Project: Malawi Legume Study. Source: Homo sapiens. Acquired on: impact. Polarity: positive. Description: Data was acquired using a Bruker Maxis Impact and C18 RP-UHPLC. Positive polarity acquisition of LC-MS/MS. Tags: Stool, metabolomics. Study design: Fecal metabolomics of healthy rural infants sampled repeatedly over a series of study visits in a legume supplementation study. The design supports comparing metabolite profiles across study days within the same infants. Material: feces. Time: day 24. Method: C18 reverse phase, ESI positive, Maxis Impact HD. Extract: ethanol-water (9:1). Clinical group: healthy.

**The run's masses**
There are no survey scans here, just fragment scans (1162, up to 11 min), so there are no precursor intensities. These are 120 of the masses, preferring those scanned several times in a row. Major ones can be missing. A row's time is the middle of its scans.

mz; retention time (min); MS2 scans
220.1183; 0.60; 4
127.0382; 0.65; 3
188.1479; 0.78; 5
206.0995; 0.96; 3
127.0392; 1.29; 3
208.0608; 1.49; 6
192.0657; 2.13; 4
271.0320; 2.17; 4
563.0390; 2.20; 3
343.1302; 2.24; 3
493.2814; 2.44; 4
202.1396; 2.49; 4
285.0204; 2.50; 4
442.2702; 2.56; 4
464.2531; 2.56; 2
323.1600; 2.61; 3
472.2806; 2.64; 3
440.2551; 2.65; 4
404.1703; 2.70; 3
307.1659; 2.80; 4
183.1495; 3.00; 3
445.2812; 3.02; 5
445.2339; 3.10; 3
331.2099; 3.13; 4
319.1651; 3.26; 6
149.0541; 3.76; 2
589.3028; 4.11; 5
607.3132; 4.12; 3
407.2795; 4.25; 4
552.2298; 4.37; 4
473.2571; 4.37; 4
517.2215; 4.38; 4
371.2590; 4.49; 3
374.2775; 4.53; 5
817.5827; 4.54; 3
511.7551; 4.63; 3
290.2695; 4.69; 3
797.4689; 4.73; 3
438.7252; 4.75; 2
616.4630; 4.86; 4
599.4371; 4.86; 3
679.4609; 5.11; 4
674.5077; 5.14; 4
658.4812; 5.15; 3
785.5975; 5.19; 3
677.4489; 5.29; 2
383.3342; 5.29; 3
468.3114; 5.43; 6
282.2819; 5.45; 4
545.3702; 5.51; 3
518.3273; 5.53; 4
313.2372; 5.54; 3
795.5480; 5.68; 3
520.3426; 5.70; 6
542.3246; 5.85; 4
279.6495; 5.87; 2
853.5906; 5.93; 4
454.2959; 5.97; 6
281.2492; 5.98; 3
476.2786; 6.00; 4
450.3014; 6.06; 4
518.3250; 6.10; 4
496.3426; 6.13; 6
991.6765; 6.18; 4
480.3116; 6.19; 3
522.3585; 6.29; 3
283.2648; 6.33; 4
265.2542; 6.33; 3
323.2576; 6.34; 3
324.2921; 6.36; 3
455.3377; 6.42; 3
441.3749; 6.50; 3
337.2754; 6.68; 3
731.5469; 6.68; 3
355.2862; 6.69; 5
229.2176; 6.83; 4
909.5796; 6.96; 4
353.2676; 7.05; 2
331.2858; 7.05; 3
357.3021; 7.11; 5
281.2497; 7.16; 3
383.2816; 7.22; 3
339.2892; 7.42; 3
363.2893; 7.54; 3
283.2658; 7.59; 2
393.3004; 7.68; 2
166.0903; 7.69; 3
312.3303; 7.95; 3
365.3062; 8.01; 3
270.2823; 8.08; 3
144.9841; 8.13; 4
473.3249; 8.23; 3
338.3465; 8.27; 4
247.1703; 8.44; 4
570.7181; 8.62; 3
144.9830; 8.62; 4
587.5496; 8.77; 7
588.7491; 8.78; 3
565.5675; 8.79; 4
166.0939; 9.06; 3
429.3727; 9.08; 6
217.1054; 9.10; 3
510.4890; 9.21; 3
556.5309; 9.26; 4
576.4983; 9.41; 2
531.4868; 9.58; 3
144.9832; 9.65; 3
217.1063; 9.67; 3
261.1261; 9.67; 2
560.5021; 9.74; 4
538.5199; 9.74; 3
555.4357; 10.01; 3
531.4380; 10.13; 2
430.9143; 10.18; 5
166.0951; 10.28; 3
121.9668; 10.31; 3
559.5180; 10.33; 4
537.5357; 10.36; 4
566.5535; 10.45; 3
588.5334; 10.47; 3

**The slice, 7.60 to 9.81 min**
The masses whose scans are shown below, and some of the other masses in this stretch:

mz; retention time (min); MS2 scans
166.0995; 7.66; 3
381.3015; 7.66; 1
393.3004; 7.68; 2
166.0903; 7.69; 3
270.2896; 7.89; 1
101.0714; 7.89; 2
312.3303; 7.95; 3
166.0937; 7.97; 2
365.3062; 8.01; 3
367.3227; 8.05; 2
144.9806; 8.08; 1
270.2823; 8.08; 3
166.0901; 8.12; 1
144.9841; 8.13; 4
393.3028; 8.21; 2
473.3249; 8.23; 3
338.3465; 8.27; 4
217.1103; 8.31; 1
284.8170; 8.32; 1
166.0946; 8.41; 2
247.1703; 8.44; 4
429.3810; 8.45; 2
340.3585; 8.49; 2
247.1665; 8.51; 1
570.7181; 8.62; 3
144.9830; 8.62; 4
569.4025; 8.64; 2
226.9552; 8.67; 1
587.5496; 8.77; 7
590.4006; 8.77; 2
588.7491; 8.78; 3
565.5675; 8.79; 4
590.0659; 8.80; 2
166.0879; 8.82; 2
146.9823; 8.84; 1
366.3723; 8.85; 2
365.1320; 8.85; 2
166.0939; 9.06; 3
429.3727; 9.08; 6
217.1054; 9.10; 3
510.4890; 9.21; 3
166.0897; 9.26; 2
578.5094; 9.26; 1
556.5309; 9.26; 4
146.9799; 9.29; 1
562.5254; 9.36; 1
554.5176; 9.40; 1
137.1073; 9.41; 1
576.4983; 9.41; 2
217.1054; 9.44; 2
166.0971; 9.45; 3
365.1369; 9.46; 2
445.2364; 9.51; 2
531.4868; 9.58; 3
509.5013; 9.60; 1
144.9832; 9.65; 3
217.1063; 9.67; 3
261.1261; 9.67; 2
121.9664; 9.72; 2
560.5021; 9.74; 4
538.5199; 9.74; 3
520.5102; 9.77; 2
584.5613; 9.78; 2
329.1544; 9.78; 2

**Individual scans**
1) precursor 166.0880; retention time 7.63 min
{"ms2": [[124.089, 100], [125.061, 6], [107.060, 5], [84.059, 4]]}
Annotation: Best ion formula, uncertain: C9H12NO2+. A better scan would help confirm this.
Peak formulas, by exact mass:
- 125.061 = C7H9O2+

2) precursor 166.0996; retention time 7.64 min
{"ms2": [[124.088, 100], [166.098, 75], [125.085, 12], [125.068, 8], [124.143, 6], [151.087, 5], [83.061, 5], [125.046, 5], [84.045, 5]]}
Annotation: Likely formula C8H11N3O ([M+H]+, ion C8H12N3O+).
Ranked candidates for C8H11N3O [M+H]+:
- N-(2,4-diaminophenyl)acetamide, CC(=O)Nc1ccc(N)cc1N 0.06
- CC(=O)Nc1ccc(C)c(N)n1 (in silico) 0.05
- CC(=O)Nc1nc(N)ccc1C (in silico) 0.04
- CC(=O)Nc1cc(C)cc(N)n1 (in silico) 0.04
- something else 0.81
Peak formulas, by exact mass:
- 83.061 = C4H7N2+
- 84.045 = C4H6NO+
- 124.088 = C6H10N3+
- 166.098 = C8H12N3O+ (precursor)

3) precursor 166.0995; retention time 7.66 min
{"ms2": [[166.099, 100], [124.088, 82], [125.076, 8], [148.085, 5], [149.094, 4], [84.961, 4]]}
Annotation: Likely formula C8H11N3O ([M+H]+, ion C8H12N3O+).
Ranked candidates for C8H11N3O [M+H]+:
- CC(=O)Nc1ccc(C)c(N)n1 (in silico) 0.08
- N-(2,4-diaminophenyl)acetamide, CC(=O)Nc1ccc(N)cc1N 0.08
- CC(=O)Nc1nc(N)ccc1C (in silico) 0.04
- CC(=O)Nc1cc(C)cc(N)n1 (in silico) 0.04
- something else 0.76
Peak formulas, by exact mass:
- 124.088 = C6H10N3+
- 166.099 = C8H12N3O+ (precursor)

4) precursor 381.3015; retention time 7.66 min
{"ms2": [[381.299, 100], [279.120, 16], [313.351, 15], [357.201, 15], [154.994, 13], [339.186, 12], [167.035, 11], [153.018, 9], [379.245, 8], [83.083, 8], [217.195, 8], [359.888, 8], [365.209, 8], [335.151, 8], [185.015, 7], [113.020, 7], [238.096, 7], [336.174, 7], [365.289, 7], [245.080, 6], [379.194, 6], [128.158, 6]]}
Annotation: Best ion formula, uncertain: C23H41O4+. A better scan would help confirm this.

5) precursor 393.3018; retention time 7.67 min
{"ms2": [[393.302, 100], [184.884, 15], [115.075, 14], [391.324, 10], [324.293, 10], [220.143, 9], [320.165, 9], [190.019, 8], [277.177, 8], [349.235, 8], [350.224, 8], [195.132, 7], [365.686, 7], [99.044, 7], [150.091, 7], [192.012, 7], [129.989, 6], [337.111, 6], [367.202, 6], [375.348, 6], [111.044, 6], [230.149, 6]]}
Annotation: Best ion formula, uncertain: C24H41O4+. A better scan would help confirm this.

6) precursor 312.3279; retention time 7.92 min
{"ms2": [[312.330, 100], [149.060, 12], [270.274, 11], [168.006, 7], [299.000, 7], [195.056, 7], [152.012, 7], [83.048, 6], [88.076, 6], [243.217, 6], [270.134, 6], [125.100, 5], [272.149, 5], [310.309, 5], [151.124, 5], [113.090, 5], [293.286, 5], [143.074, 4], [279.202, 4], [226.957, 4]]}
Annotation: Best ion formula, uncertain: C20H42NO+. A better scan would help confirm this.

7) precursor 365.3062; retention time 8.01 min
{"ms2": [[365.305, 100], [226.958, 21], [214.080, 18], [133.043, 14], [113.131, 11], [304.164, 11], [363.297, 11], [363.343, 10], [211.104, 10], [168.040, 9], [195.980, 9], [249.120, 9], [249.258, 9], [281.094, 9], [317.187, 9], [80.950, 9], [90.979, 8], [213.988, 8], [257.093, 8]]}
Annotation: Best ion formula, uncertain: C21H42NaO3+. Another ion of the same compound would help confirm this.

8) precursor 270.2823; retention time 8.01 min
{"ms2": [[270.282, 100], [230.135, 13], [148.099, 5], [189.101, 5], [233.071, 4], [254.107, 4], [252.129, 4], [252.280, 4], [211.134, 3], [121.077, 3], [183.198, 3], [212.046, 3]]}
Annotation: The ion is C17H36NO+. A better scan would help confirm this.

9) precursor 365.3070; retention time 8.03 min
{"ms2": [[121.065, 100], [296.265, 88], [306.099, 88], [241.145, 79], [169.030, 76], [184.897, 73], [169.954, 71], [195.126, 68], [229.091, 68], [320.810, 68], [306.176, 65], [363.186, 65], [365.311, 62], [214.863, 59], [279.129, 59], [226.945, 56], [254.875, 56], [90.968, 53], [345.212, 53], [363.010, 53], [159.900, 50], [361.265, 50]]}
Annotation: Best ion formula, uncertain: C21H42NaO3+. Another ion of the same compound would help confirm this.

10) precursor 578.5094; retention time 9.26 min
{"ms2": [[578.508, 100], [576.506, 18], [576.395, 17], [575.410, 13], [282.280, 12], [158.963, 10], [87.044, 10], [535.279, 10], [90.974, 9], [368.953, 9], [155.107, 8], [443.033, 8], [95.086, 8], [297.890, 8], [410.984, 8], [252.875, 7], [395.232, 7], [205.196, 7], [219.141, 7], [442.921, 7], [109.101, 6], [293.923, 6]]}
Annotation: The ion is C34H69NNaO4+. Another ion of the same compound would help confirm this.

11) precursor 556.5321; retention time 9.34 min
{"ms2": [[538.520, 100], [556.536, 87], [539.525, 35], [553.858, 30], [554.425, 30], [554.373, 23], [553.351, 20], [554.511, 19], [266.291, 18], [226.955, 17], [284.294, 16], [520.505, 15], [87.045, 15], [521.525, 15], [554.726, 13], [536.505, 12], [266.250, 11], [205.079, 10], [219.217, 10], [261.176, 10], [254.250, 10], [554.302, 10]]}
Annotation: A weak lead: Cer 34:0;O3, C34H69NO4, [M+H]+.

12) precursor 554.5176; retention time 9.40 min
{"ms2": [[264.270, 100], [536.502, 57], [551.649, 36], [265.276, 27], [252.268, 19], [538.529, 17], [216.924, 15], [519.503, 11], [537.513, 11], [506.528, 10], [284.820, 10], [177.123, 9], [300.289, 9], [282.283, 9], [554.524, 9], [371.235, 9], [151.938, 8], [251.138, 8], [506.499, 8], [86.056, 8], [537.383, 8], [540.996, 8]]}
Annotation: Likely the lipid Cer 34:1;O3 (C34H67NO4, [M+H]+).
Peak formulas, by exact mass:
- 252.268 = C17H34N+
- 264.270 = C18H34N+
- 282.283 = C18H36NO+
- 300.289 = C18H38NO2+
- 506.499 = C33H64NO2+
- 536.502 = C34H66NO3+

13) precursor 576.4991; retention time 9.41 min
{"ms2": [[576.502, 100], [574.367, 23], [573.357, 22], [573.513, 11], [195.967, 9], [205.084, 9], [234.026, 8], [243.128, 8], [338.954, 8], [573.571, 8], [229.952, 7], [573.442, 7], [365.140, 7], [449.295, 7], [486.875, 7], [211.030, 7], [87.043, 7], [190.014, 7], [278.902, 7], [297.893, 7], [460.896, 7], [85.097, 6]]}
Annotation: Appears at about the same time as scan 12, and together they fit one molecule, C34H67NO4, as [M+H]+ there and [M+Na]+ here. That would make the ion C34H67NNaO4+.

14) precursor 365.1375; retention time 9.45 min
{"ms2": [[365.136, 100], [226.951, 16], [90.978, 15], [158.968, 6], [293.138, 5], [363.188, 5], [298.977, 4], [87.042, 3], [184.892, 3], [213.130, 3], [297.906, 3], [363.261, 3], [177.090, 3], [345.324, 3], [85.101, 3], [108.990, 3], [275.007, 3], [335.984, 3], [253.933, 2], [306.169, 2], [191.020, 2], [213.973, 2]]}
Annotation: Best ion formula, uncertain: C20H22NaO5+. A better scan would help confirm this.

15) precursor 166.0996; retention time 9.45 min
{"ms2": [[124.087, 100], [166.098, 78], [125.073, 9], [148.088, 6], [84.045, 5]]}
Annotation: Likely formula C8H11N3O ([M+H]+, ion C8H12N3O+).
Ranked candidates for C8H11N3O [M+H]+:
- CC(=O)Nc1ccc(C)c(N)n1 (in silico) 0.08
- N-(2,4-diaminophenyl)acetamide, CC(=O)Nc1ccc(N)cc1N 0.08
- CC(=O)Nc1nc(N)ccc1C (in silico) 0.04
- CC(=O)Nc1cc(C)cc(N)n1 (in silico) 0.04
- something else 0.76
Peak formulas, by exact mass:
- 84.045 = C4H6NO+
- 124.087 = C6H10N3+
- 125.073 = C6H9N2O+
- 148.088 = C8H10N3+
- 166.098 = C8H12N3O+ (precursor)

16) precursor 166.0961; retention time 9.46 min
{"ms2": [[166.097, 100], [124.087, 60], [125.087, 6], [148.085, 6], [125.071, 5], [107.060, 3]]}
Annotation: Likely formula C8H11N3O ([M+H]+, ion C8H12N3O+).
Ranked candidates for C8H11N3O [M+H]+:
- CC(=O)Nc1ccc(C)c(N)n1 (in silico) 0.08
- CC(=O)Nc1cc(C)cc(N)n1 (in silico) 0.04
- CC(=O)Nc1nc(N)ccc1C (in silico) 0.03
- something else 0.85
Peak formulas, by exact mass:
- 107.060 = C6H7N2+
- 124.087 = C6H10N3+
- 125.071 = C6H9N2O+
- 166.097 = C8H12N3O+ (precursor)

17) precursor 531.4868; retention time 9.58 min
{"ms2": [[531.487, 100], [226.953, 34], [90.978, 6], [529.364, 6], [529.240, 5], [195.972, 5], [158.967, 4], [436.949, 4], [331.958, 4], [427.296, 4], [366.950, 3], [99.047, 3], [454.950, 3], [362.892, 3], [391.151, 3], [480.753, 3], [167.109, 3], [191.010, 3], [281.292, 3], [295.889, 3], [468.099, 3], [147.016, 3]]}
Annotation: The ion is C32H64N2NaO2+. Another ion of the same compound would help confirm this.

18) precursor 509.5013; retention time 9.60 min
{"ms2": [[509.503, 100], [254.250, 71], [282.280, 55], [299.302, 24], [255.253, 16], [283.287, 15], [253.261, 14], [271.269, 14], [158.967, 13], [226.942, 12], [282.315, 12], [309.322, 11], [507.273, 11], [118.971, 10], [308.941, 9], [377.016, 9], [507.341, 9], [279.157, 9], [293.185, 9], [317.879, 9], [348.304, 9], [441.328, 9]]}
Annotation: Best ion formula, uncertain: C32H65N2O2+. A better scan would help confirm this.

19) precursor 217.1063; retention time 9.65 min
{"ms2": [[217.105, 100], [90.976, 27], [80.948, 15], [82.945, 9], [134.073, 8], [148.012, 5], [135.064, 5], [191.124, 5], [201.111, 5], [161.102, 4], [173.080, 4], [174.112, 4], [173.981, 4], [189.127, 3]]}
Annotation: Reads as inorganic or metal-containing ion. A better scan would help confirm this.

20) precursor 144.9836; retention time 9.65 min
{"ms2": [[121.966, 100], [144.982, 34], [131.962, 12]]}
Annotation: Best ion formula, uncertain: C5H2N2NaS+. A better scan would help confirm this. Some main peaks are unassigned, so the spectrum may be mixed.

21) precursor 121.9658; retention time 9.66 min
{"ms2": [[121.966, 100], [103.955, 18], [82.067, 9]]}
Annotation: Reads as inorganic or metal-containing ion. A better scan would help confirm this.

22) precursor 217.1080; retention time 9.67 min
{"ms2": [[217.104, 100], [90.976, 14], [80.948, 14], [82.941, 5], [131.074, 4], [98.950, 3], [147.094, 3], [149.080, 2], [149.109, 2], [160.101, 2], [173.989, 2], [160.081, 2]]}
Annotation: Reads as inorganic or metal-containing ion.

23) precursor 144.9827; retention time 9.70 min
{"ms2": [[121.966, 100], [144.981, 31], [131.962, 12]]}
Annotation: Reads as inorganic or metal-containing ion.

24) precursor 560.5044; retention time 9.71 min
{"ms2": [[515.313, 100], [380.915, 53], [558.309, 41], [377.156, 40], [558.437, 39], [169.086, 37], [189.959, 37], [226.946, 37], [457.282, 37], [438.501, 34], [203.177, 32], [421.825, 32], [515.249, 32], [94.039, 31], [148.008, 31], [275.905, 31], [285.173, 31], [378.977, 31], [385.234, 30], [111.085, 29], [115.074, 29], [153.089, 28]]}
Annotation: Best ion formula, uncertain: C36H66NO3+. A better scan would help confirm this.

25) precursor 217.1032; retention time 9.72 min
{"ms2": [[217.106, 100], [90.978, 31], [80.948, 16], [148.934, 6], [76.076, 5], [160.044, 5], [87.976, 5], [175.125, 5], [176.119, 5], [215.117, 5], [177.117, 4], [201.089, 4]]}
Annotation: Reads as inorganic or metal-containing ion. A better scan would help confirm this.

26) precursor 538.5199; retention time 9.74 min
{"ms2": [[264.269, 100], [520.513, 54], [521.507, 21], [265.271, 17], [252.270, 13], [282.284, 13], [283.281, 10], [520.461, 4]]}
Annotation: Lipid: Cer 18:1;O2/16:0 (C34H67NO3, [M+H]+).
Peak formulas, by exact mass:
- 252.270 = C17H34N+
- 264.269 = C18H34N+
- 520.513 = C34H66NO2+

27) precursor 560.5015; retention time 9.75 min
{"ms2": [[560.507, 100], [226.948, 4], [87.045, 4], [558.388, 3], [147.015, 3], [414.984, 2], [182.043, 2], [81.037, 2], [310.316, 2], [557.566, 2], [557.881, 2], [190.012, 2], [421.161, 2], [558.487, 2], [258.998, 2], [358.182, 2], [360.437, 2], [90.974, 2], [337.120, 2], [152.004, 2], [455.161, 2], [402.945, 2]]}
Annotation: Appears at about the same time as scan 26, and together they fit one molecule, C34H67NO3, as [M+H]+ there and [M+Na]+ here. Going by this scan only: Best ion formula, uncertain: C36H66NO3+. A better scan would help confirm this.

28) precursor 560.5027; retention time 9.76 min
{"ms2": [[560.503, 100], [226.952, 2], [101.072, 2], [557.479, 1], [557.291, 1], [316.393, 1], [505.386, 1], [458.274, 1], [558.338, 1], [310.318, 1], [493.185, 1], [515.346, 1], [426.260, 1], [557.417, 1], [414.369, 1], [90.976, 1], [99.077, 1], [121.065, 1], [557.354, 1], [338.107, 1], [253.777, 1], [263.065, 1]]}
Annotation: Elutes with scan 26, and the two masses fit one molecule, C34H67NO3, as [M+H]+ there and [M+Na]+ here. From this scan alone: Best ion formula, uncertain: C36H66NO3+. A better scan would help confirm this.

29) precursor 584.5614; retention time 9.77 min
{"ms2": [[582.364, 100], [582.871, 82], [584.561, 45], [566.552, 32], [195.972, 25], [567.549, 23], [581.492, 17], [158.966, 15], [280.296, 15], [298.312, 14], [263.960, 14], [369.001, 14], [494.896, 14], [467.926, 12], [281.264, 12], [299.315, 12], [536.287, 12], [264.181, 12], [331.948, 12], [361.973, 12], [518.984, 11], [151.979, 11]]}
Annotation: The ion is C36H74NO4+. A better scan would help confirm this. Some main peaks are unassigned, so the spectrum may be mixed.

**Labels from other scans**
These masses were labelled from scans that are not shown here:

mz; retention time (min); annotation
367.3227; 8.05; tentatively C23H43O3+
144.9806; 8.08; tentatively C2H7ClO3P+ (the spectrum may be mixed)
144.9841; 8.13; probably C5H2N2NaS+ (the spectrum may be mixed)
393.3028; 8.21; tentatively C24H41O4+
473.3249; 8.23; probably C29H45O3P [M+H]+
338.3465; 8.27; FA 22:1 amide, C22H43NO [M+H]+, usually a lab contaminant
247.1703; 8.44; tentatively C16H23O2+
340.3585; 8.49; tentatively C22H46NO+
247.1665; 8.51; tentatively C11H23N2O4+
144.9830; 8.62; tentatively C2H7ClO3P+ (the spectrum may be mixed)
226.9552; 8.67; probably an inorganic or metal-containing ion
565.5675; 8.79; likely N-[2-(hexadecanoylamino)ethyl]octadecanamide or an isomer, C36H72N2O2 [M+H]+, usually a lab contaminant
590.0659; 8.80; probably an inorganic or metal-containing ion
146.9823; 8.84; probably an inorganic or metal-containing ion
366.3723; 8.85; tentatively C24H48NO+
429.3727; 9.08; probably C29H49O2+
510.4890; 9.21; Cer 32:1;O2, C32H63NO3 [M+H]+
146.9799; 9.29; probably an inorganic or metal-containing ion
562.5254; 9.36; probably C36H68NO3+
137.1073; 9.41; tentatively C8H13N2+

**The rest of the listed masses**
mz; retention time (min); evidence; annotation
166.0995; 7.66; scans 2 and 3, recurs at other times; probably C8H11N3O [M+H]+ (perhaps background, or a peak's tail)
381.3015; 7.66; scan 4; tentatively C23H41O4+
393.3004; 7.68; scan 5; tentatively C24H41O4+
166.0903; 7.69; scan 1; tentatively C9H12NO2+
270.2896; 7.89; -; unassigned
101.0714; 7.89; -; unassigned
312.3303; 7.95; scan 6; tentatively C20H42NO+
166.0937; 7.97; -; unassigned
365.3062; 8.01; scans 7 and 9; tentatively C21H42NaO3+
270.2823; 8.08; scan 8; probably C17H36NO+
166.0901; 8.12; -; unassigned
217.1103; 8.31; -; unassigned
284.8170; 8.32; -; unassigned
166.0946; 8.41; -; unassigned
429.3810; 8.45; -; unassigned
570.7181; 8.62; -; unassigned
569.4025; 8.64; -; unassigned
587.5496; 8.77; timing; probably [M+Na]+ of the molecule that gives 565.5675 (likely N-[2-(hexadecanoylamino)ethyl]octadecanamide or an isomer), usually a lab contaminant
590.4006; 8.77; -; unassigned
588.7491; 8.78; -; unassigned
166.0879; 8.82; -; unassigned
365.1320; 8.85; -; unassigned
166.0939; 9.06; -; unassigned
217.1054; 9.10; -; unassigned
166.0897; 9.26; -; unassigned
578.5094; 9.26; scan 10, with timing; probably [M+Na]+ of the molecule that gives 556.5309 (tentatively Cer 34:0;O3)
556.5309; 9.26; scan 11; tentatively Cer 34:0;O3, C34H69NO4 [M+H]+
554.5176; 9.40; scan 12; likely Cer 34:1;O3, C34H67NO4 [M+H]+
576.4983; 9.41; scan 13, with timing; probably [M+Na]+ of the molecule that gives 554.5176 (likely Cer 34:1;O3)
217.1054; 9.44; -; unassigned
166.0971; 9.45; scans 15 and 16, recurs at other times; probably C8H11N3O [M+H]+ (perhaps background, or a peak's tail)
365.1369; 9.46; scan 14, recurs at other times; tentatively C20H22NaO5+ (perhaps background, or a peak's tail)
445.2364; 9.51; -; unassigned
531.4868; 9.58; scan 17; probably C32H64N2NaO2+
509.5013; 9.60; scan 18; tentatively C32H65N2O2+
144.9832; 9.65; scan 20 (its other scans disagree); tentatively C5H2N2NaS+ (the spectrum may be mixed)
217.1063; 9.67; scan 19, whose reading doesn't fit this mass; unassigned
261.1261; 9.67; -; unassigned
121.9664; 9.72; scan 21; probably an inorganic or metal-containing ion
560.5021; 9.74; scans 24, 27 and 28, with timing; tentatively C36H66NO3+, though it may just be [M+Na]+ of the molecule that gives 538.5199 (Cer 18:1;O2/16:0)
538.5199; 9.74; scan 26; Cer 18:1;O2/16:0, C34H67NO3 [M+H]+
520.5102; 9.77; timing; probably [M+H-H2O]+ of the molecule that gives 538.5199 (Cer 18:1;O2/16:0)
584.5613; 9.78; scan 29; probably C36H74NO4+ (the spectrum may be mixed)
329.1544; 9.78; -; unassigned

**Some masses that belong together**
- At 8.79 min, 2 masses probably come from one molecule, likely N-[2-(hexadecanoylamino)ethyl]octadecanamide or an isomer (C36H72N2O2), usually a lab contaminant: 565.5675 [M+H]+ and 587.5496 [M+Na]+.
- At 9.26 min, 2 masses probably come from one molecule, tentatively Cer 34:0;O3 (C34H69NO4): 556.5309 [M+H]+ and 578.5094 [M+Na]+.
- At 9.40 min, 2 masses probably come from one molecule, likely Cer 34:1;O3 (C34H67NO4): 554.5176 [M+H]+ and 576.4983 [M+Na]+.
- At 9.74 min, 2 masses probably come from one molecule, Cer 18:1;O2/16:0 (C34H67NO3): 538.5199 [M+H]+ and 520.5102 [M+H-H2O]+.